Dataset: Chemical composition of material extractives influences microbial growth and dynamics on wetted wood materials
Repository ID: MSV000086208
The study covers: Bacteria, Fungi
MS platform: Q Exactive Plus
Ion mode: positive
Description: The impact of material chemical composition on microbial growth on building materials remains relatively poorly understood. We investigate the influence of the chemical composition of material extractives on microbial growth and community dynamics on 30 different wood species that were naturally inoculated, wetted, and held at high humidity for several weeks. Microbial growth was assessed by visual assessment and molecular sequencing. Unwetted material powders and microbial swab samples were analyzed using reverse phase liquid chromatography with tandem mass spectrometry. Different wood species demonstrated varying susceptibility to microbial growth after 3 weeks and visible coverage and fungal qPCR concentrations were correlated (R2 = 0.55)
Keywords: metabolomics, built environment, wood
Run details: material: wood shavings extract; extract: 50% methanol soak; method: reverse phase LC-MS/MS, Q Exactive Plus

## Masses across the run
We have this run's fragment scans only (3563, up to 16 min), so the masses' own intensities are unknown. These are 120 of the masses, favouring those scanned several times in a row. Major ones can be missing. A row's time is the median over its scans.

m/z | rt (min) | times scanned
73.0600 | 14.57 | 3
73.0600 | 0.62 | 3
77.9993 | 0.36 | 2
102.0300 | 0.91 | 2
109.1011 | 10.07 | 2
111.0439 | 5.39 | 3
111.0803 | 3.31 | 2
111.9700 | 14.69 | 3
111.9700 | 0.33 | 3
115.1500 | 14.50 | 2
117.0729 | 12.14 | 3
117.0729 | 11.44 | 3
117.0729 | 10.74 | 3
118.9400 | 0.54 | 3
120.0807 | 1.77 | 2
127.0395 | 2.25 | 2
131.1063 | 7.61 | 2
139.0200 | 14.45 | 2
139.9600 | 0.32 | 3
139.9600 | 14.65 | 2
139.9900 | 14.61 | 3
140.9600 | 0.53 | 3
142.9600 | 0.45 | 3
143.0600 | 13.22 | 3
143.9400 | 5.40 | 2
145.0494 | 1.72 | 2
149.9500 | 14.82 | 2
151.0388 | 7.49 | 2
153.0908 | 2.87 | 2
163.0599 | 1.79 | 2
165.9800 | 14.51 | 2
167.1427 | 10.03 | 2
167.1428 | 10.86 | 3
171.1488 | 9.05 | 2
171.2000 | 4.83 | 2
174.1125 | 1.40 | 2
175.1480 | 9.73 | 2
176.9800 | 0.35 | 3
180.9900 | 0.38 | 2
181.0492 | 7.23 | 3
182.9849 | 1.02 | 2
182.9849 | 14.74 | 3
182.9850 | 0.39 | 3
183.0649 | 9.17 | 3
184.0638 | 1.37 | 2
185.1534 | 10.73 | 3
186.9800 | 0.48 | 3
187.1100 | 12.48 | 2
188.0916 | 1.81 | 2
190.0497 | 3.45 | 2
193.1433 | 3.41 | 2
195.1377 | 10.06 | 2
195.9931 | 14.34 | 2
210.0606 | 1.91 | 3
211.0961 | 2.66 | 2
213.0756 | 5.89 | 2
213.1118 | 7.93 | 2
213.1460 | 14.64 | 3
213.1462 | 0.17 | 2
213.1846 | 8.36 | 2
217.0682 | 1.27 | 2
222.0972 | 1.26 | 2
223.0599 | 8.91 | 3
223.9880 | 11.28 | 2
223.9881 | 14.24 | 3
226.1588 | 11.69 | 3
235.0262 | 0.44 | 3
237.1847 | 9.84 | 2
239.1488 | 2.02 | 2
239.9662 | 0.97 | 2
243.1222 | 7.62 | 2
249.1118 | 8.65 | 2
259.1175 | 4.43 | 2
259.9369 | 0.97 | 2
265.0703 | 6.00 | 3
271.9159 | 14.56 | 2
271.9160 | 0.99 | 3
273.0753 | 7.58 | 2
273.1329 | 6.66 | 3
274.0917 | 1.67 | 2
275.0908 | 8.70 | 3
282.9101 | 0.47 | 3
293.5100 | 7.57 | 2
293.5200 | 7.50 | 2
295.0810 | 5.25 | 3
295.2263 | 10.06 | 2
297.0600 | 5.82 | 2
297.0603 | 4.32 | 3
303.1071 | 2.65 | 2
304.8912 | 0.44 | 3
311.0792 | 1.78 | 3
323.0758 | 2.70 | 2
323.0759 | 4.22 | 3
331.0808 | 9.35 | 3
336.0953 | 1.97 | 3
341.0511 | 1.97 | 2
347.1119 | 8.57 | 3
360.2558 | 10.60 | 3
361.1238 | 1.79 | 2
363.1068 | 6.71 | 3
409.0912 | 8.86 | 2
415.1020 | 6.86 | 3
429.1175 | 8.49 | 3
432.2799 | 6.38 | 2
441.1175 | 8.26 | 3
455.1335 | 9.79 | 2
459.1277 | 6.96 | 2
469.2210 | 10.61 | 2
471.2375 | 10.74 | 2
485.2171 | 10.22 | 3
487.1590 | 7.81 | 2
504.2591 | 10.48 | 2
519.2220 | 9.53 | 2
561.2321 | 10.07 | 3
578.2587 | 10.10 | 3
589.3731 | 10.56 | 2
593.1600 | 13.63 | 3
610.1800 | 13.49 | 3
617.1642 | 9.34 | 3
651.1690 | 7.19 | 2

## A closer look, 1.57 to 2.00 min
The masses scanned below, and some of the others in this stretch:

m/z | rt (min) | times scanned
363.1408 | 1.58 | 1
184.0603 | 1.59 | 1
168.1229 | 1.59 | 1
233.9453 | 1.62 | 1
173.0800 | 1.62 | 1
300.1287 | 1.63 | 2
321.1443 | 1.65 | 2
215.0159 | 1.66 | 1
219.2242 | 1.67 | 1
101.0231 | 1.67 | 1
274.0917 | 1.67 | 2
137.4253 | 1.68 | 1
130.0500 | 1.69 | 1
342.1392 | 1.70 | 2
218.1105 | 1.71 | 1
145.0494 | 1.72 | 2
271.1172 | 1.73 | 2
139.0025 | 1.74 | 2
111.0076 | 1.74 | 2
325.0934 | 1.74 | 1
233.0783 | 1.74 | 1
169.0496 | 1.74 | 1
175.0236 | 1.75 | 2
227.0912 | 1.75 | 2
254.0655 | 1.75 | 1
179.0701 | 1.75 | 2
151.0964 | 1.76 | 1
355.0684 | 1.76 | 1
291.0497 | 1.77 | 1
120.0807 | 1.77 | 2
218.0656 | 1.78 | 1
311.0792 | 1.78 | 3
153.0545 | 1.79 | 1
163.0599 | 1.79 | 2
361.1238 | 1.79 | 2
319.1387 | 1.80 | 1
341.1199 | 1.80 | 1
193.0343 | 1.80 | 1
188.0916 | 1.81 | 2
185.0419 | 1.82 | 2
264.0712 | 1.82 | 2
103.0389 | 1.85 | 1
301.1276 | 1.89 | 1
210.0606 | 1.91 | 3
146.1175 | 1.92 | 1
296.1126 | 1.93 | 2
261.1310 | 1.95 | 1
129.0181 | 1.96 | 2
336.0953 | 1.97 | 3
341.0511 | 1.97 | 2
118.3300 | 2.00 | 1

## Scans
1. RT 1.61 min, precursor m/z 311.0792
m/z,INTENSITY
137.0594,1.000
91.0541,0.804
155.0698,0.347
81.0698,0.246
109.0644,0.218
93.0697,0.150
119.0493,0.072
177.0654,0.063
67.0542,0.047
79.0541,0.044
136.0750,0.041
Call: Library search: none. Formula candidates: C14H16ClN2O4+, score 0.22. Low-mass fragments fit 93.0697 C7H9+, 91.0541 C7H7+, 81.0698 C6H9+.

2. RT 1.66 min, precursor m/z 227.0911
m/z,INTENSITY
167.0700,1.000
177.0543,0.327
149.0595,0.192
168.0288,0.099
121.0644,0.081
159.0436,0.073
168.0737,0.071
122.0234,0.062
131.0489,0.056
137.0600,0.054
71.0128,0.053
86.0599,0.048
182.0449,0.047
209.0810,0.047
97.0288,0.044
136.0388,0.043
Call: Likely formula C11H14O5 ([M+H]+, ion C11H15O5+). Estimated probability 0.96.
Annotated peaks: 209.0810 C11H13O4+ (H2O lost); 177.0543 C10H9O3+; 167.0700 C9H11O3+ (C2H4O2 lost); 159.0436 C10H7O2+; 149.0595 C9H9O2+ (C2H6O3 lost); 137.0600 C8H9O2+ (C3H6O3 lost); 131.0489 C9H7O+; 121.0644 C8H9O+; 97.0288 C5H5O2+; 71.0128 C3H3O2+

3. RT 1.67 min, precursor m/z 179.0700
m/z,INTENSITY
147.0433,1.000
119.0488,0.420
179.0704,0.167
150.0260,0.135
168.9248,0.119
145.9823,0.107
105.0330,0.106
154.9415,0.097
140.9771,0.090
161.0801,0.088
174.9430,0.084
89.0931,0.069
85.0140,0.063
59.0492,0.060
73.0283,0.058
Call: Likely formula C10H10O3 ([M+H]+, ion C10H11O3+). Estimated probability 0.91.
Candidates for C10H10O3 [M+H]+, with the chance of each: Methyl 4-hydroxycinnamate, COC(=O)C=Cc1ccc(O)cc1 (43%); 3-methoxy-7-methyl-3H-2-benzofuran-1-one, COC1OC(=O)c2c(C)cccc21 (7%); methyl 3-(oxepin-4-yl)prop-2-enoate, COC(=O)C=CC1=CC=COC=C1 (5%); other (45%)
Annotated peaks: 179.0704 precursor; 147.0433 C9H7O2+ (CH4O lost); 119.0488 C8H7O+ (C2H4O2 lost); 105.0330 C7H5O+ (C3H6O2 lost); 73.0283 C3H5O2+; 59.0492 C3H7O+

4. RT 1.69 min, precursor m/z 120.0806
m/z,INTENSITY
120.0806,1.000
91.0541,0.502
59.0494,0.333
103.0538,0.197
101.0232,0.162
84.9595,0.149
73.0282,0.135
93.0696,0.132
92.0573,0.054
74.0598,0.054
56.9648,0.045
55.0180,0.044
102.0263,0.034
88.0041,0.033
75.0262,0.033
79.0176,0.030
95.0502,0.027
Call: Composition C8H10N+; not identified further.

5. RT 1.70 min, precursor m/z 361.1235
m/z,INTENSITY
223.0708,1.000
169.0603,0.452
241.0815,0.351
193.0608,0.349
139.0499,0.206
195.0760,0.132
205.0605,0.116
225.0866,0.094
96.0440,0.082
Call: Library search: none. Formula candidates: C14H21N2O9+, score 0.77. If right, neutral C14H20N2O9, [M+H]+. Assuming C14H21N2O9+: assigned product ions: 241.0815 C10H13N2O5+, 225.0866 C10H13N2O4+, 223.0708 C10H11N2O4+, 195.0760 C9H11N2O3+, 193.0608 C9H9N2O3+, 169.0603 C7H9N2O3+, 139.0499 C6H7N2O2+, 96.0440 C5H6NO+.

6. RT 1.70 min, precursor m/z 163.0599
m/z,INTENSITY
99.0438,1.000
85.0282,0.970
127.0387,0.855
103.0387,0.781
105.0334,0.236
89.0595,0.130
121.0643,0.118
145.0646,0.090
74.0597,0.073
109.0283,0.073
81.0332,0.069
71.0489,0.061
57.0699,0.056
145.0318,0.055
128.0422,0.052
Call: Composition C6H11O5+; not identified further. Estimated probability 1.00.
Annotated peaks: 127.0387 C6H7O3+ (2 H2O lost); 109.0283 C6H5O2+ (3 H2O lost); 103.0387 C4H7O3+ (C2H4O2 lost); 99.0438 C5H7O2+ (CH2O2 + H2O lost); 89.0595 C4H9O2+ (C2H2O3 lost); 85.0282 C4H5O2+ (C2H6O3 lost); 81.0332 C5H5O+; 71.0489 C4H7O+ (C2H4O4 lost); 57.0699 C4H9+

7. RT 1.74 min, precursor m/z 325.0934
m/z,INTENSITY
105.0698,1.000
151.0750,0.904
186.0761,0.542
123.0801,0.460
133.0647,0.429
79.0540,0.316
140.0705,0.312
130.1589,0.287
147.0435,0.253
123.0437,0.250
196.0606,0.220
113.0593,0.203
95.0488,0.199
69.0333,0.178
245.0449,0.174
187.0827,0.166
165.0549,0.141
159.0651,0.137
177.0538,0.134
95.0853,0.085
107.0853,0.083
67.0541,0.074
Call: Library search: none. Formula: undetermined. Low-mass fragments fit 140.0705 C7H10NO2+, 107.0853 C8H11+, 105.0698 C8H9+, 95.0853 C7H11+, 79.0540 C6H7+, 67.0541 C5H7+.

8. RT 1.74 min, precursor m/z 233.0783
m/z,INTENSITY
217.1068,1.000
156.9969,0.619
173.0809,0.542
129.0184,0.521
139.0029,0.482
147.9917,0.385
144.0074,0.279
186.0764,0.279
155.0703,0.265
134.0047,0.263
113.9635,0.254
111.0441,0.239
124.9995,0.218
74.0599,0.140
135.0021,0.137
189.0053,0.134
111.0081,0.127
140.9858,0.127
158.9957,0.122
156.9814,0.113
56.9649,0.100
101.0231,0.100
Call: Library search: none. Formula: undetermined. Low-mass fragments fit 155.0703 C8H11O3+, 129.0184 C5H5O4+, 111.0441 C6H7O2+, 111.0081 C5H3O3+, 101.0231 C4H5O3+, 74.0599 C3H8NO+.

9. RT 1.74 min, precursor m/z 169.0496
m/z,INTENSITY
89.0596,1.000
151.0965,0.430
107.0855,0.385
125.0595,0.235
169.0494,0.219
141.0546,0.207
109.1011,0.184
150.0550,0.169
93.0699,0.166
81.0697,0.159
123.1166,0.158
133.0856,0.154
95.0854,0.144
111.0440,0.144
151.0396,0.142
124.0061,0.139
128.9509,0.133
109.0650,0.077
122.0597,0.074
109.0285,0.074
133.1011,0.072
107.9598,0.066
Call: Likely formula C8H8O4 ([M+H]+, ion C8H9O4+).

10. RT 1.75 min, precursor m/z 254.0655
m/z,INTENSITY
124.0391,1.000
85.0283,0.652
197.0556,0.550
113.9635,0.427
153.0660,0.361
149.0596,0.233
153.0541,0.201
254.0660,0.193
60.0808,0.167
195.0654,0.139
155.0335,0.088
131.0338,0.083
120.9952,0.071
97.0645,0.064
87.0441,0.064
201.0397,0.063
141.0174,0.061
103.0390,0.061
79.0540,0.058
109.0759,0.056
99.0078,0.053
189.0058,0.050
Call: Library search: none. Formula: undetermined. Low-mass fragments fit 103.0390 C4H7O3+, 99.0078 C4H3O3+, 87.0441 C4H7O2+, 85.0283 C4H5O2+, 79.0540 C6H7+, 60.0808 C3H10N+.

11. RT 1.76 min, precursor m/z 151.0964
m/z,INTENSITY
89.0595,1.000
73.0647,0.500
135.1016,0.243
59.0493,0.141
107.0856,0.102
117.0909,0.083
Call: Likely formula C6H14O4 ([M+H]+, ion C6H15O4+). Estimated probability 0.95.
Candidates for C6H14O4 [M+H]+, with the chance of each: Triethylene glycol, OCCOCCOCCO (37%); 1-ethoxy-2-(2-hydroperoxyethoxy)ethane, CCOCCOCCOO (13%); other (50%)
Annotated peaks: 89.0595 C4H9O2+ (C2H6O2 lost); 73.0647 C4H9O+ (C2H6O3 lost); 59.0493 C3H7O+ (C3H8O3 lost)

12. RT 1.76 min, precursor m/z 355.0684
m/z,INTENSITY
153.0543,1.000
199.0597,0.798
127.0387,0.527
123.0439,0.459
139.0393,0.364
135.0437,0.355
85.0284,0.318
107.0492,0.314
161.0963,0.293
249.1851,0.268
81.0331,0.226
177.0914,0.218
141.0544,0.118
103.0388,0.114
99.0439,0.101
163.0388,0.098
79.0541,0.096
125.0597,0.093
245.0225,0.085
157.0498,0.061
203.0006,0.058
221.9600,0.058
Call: Reads as siloxane background ion. A better scan would help confirm this. Estimated probability 0.90.

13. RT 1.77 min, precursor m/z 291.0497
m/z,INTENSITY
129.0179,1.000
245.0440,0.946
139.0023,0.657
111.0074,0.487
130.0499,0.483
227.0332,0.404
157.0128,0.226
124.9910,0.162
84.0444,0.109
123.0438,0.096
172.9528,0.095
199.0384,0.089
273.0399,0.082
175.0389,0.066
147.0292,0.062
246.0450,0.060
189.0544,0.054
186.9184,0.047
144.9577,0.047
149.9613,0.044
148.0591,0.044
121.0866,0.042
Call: Likely formula C14H10O7 ([M+H]+, ion C14H11O7+). Estimated probability 0.92.
Annotated peaks: 273.0399 C14H9O6+ (H2O lost); 245.0440 C13H9O5+ (CH2O2 lost); 227.0332 C13H7O4+ (CH2O2 + H2O lost); 199.0384 C12H7O3+ (C2H4O4 lost); 189.0544 C11H9O3+; 175.0389 C10H7O3+; 157.0128 C6H5O5+; 129.0179 C5H5O4+; 123.0438 C7H7O2+; 111.0074 C5H3O3+

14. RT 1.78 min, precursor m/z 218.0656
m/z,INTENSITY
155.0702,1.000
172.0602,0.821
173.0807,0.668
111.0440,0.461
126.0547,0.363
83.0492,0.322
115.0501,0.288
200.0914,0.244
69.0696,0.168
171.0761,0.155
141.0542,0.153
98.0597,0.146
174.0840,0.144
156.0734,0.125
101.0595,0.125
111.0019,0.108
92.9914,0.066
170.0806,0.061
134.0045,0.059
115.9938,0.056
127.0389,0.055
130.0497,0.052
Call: Likely formula C8H11NO6 ([M+H]+, ion C8H12NO6+).

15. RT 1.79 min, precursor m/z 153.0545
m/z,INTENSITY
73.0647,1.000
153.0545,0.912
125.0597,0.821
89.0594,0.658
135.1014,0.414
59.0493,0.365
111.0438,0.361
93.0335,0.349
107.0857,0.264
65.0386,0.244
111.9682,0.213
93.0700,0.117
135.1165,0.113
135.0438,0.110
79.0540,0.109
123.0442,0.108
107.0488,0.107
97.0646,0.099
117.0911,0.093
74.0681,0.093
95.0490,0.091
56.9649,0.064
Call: Composition C8H9O3+; not identified further. May be an in-source fragment.

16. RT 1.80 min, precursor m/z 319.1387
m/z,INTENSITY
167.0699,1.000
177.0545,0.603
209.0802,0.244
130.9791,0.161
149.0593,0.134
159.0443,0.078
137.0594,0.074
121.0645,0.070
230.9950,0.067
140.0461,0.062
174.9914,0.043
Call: Likely formula C14H22O8 ([M+H]+, ion C14H23O8+). Estimated probability 0.95.
Annotated peaks: 209.0802 C11H13O4+; 167.0699 C9H11O3+; 159.0443 C10H7O2+; 149.0593 C9H9O2+; 137.0594 C8H9O2+; 121.0645 C8H9O+

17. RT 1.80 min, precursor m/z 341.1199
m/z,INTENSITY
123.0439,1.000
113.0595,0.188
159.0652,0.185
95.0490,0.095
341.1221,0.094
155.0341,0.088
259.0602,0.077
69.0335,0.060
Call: Elutes with scan 16, and together they fit one molecule, C14H22O8, as [M+H]+ there and [M+Na]+ here. That would make the ion C14H22NaO8+.
Annotated peaks: 341.1221 precursor; 159.0652 C7H11O4+; 155.0341 C7H7O4+; 123.0439 C7H7O2+; 113.0595 C6H9O2+; 95.0490 C6H7O+; 69.0335 C4H5O+

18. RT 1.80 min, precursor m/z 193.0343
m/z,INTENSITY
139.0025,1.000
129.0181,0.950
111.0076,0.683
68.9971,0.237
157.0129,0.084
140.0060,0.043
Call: C6H8O7, seen as [M+H]+. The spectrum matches Citric acid, C(C(=O)O)C(O)(CC(=O)O)C(=O)O (MSI level 2).
Annotated peaks: 157.0129 C6H5O5+ (2 H2O lost); 129.0181 C5H5O4+ (CH2O2 + H2O lost); 111.0076 C5H3O3+; 68.9971 C3HO2+

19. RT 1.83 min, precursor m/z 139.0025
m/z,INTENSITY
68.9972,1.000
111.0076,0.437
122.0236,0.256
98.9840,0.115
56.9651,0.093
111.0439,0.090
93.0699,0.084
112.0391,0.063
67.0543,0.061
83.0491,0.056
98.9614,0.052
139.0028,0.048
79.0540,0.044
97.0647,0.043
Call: Composition C6H3O4+; not identified further. May be an in-source fragment. Estimated probability 0.93.
Annotated peaks: 139.0028 precursor; 111.0076 C5H3O3+ (CO lost); 68.9972 C3HO2+ (C3H2O2 lost)

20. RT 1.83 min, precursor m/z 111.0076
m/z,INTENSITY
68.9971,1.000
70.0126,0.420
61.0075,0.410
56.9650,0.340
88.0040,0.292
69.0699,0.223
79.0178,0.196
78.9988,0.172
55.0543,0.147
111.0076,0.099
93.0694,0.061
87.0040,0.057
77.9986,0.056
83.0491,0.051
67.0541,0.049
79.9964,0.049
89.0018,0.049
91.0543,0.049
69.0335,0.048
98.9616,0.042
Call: Composition C5H3O3+; not identified further. May be an in-source fragment.

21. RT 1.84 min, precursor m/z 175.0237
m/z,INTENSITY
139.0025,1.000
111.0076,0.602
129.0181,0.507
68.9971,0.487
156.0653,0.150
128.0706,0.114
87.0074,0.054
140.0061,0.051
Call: Comes out with scan 18, and together they fit one molecule, C6H8O7, as [M+H]+ there and [M+H-H2O]+ here. The ion is then C6H7O6+.
Annotated peaks: 129.0181 C5H5O4+ (CH2O2 lost); 111.0076 C5H3O3+ (CH2O2 + H2O lost); 87.0074 C3H3O3+ (C3H4O3 lost); 68.9971 C3HO2+

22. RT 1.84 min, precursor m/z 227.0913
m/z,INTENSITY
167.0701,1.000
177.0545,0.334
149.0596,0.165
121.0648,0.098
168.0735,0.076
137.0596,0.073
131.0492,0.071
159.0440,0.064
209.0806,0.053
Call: Composition C11H15O5+; not identified further. Estimated probability 1.00.
Annotated peaks: 209.0806 C11H13O4+ (H2O lost); 177.0545 C10H9O3+; 167.0701 C9H11O3+ (C2H4O2 lost); 159.0440 C10H7O2+; 149.0596 C9H9O2+ (C2H6O3 lost); 137.0596 C8H9O2+ (C3H6O3 lost); 131.0492 C9H7O+; 121.0648 C8H9O+

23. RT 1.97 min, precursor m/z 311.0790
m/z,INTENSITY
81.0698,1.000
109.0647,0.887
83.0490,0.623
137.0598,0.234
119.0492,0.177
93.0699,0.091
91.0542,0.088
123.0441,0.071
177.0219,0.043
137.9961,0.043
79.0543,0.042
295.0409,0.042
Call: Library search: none. Formula candidates: C11H19O8S+, score 0.30; C14H16ClN2O4+, score 0.09. Low-mass fragments fit 123.0441 C7H7O2+, 109.0647 C7H9O+, 93.0699 C7H9+, 91.0542 C7H7+, 83.0490 C5H7O+, 81.0698 C6H9+.

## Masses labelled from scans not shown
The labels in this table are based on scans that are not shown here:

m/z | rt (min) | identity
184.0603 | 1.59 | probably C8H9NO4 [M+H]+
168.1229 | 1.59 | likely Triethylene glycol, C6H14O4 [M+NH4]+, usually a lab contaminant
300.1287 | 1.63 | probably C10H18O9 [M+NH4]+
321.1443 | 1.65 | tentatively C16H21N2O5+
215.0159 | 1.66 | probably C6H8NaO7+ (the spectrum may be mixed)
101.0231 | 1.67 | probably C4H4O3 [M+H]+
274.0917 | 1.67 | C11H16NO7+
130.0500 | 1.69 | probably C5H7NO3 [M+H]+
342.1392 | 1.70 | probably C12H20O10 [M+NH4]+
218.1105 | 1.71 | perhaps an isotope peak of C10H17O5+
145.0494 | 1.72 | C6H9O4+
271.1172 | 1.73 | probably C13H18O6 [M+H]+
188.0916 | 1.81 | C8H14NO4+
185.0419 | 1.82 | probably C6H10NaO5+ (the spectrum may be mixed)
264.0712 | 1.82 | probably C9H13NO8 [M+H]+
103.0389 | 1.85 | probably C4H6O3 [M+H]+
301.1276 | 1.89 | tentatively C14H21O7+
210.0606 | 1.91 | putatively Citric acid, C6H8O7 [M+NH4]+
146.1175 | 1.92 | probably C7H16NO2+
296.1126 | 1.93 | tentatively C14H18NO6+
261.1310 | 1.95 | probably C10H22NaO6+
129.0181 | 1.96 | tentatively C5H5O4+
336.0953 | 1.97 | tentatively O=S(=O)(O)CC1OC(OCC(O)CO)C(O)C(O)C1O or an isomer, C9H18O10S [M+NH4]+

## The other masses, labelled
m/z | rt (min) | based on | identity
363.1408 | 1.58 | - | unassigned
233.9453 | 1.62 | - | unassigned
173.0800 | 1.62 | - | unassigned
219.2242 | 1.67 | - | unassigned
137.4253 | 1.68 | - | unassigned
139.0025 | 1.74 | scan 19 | C6H3O4+
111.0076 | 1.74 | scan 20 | probably C5H3O3+
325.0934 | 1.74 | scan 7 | unassigned
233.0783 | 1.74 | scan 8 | unassigned
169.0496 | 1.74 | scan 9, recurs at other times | probably C8H8O4 [M+H]+ (perhaps background, or a peak's tail)
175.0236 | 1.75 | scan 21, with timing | probably [M+H-H2O]+ of the molecule that gives 193.0343 (putatively Citric acid)
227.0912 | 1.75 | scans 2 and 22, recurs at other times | probably C11H14O5 [M+H]+ (perhaps background, or a peak's tail)
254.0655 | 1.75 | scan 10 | unassigned
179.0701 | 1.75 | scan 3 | probably C10H10O3 [M+H]+
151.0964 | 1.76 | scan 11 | probably C6H14O4 [M+H]+
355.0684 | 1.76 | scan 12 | probably a siloxane background ion
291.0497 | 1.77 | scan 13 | probably C14H10O7 [M+H]+
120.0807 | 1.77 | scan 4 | probably C8H10N+
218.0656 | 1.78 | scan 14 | probably C8H11NO6 [M+H]+
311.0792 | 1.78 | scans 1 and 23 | unassigned
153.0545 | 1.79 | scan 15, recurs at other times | probably C8H9O3+ (perhaps background, or a peak's tail)
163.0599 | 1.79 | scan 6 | C6H11O5+
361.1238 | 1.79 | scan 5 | unassigned
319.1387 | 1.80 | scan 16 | probably C14H22O8 [M+H]+
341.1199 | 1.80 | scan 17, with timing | probably [M+Na]+ of the molecule that gives 319.1387 (C14H22O8)
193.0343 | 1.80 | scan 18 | putatively Citric acid, C6H8O7 [M+H]+
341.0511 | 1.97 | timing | probably [M+Na]+ of the molecule that gives 336.0953 (tentatively O=S(=O)(O)CC1OC(OCC(O)CO)C(O)C(O)C1O or an isomer)
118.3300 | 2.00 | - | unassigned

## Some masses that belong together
- At 1.80 min, 2 masses probably come from one molecule, C14H22O8: 319.1387 [M+H]+ and 341.1199 [M+Na]+.
- At 1.80 min, 2 masses probably come from one molecule, putatively Citric acid (C6H8O7): 193.0343 [M+H]+ and 175.0236 [M+H-H2O]+.
- At 1.97 min, 2 masses probably come from one molecule, tentatively O=S(=O)(O)CC1OC(OCC(O)CO)C(O)C(O)C1O or an isomer (C9H18O10S): 336.0953 [M+NH4]+ and 341.0511 [M+Na]+.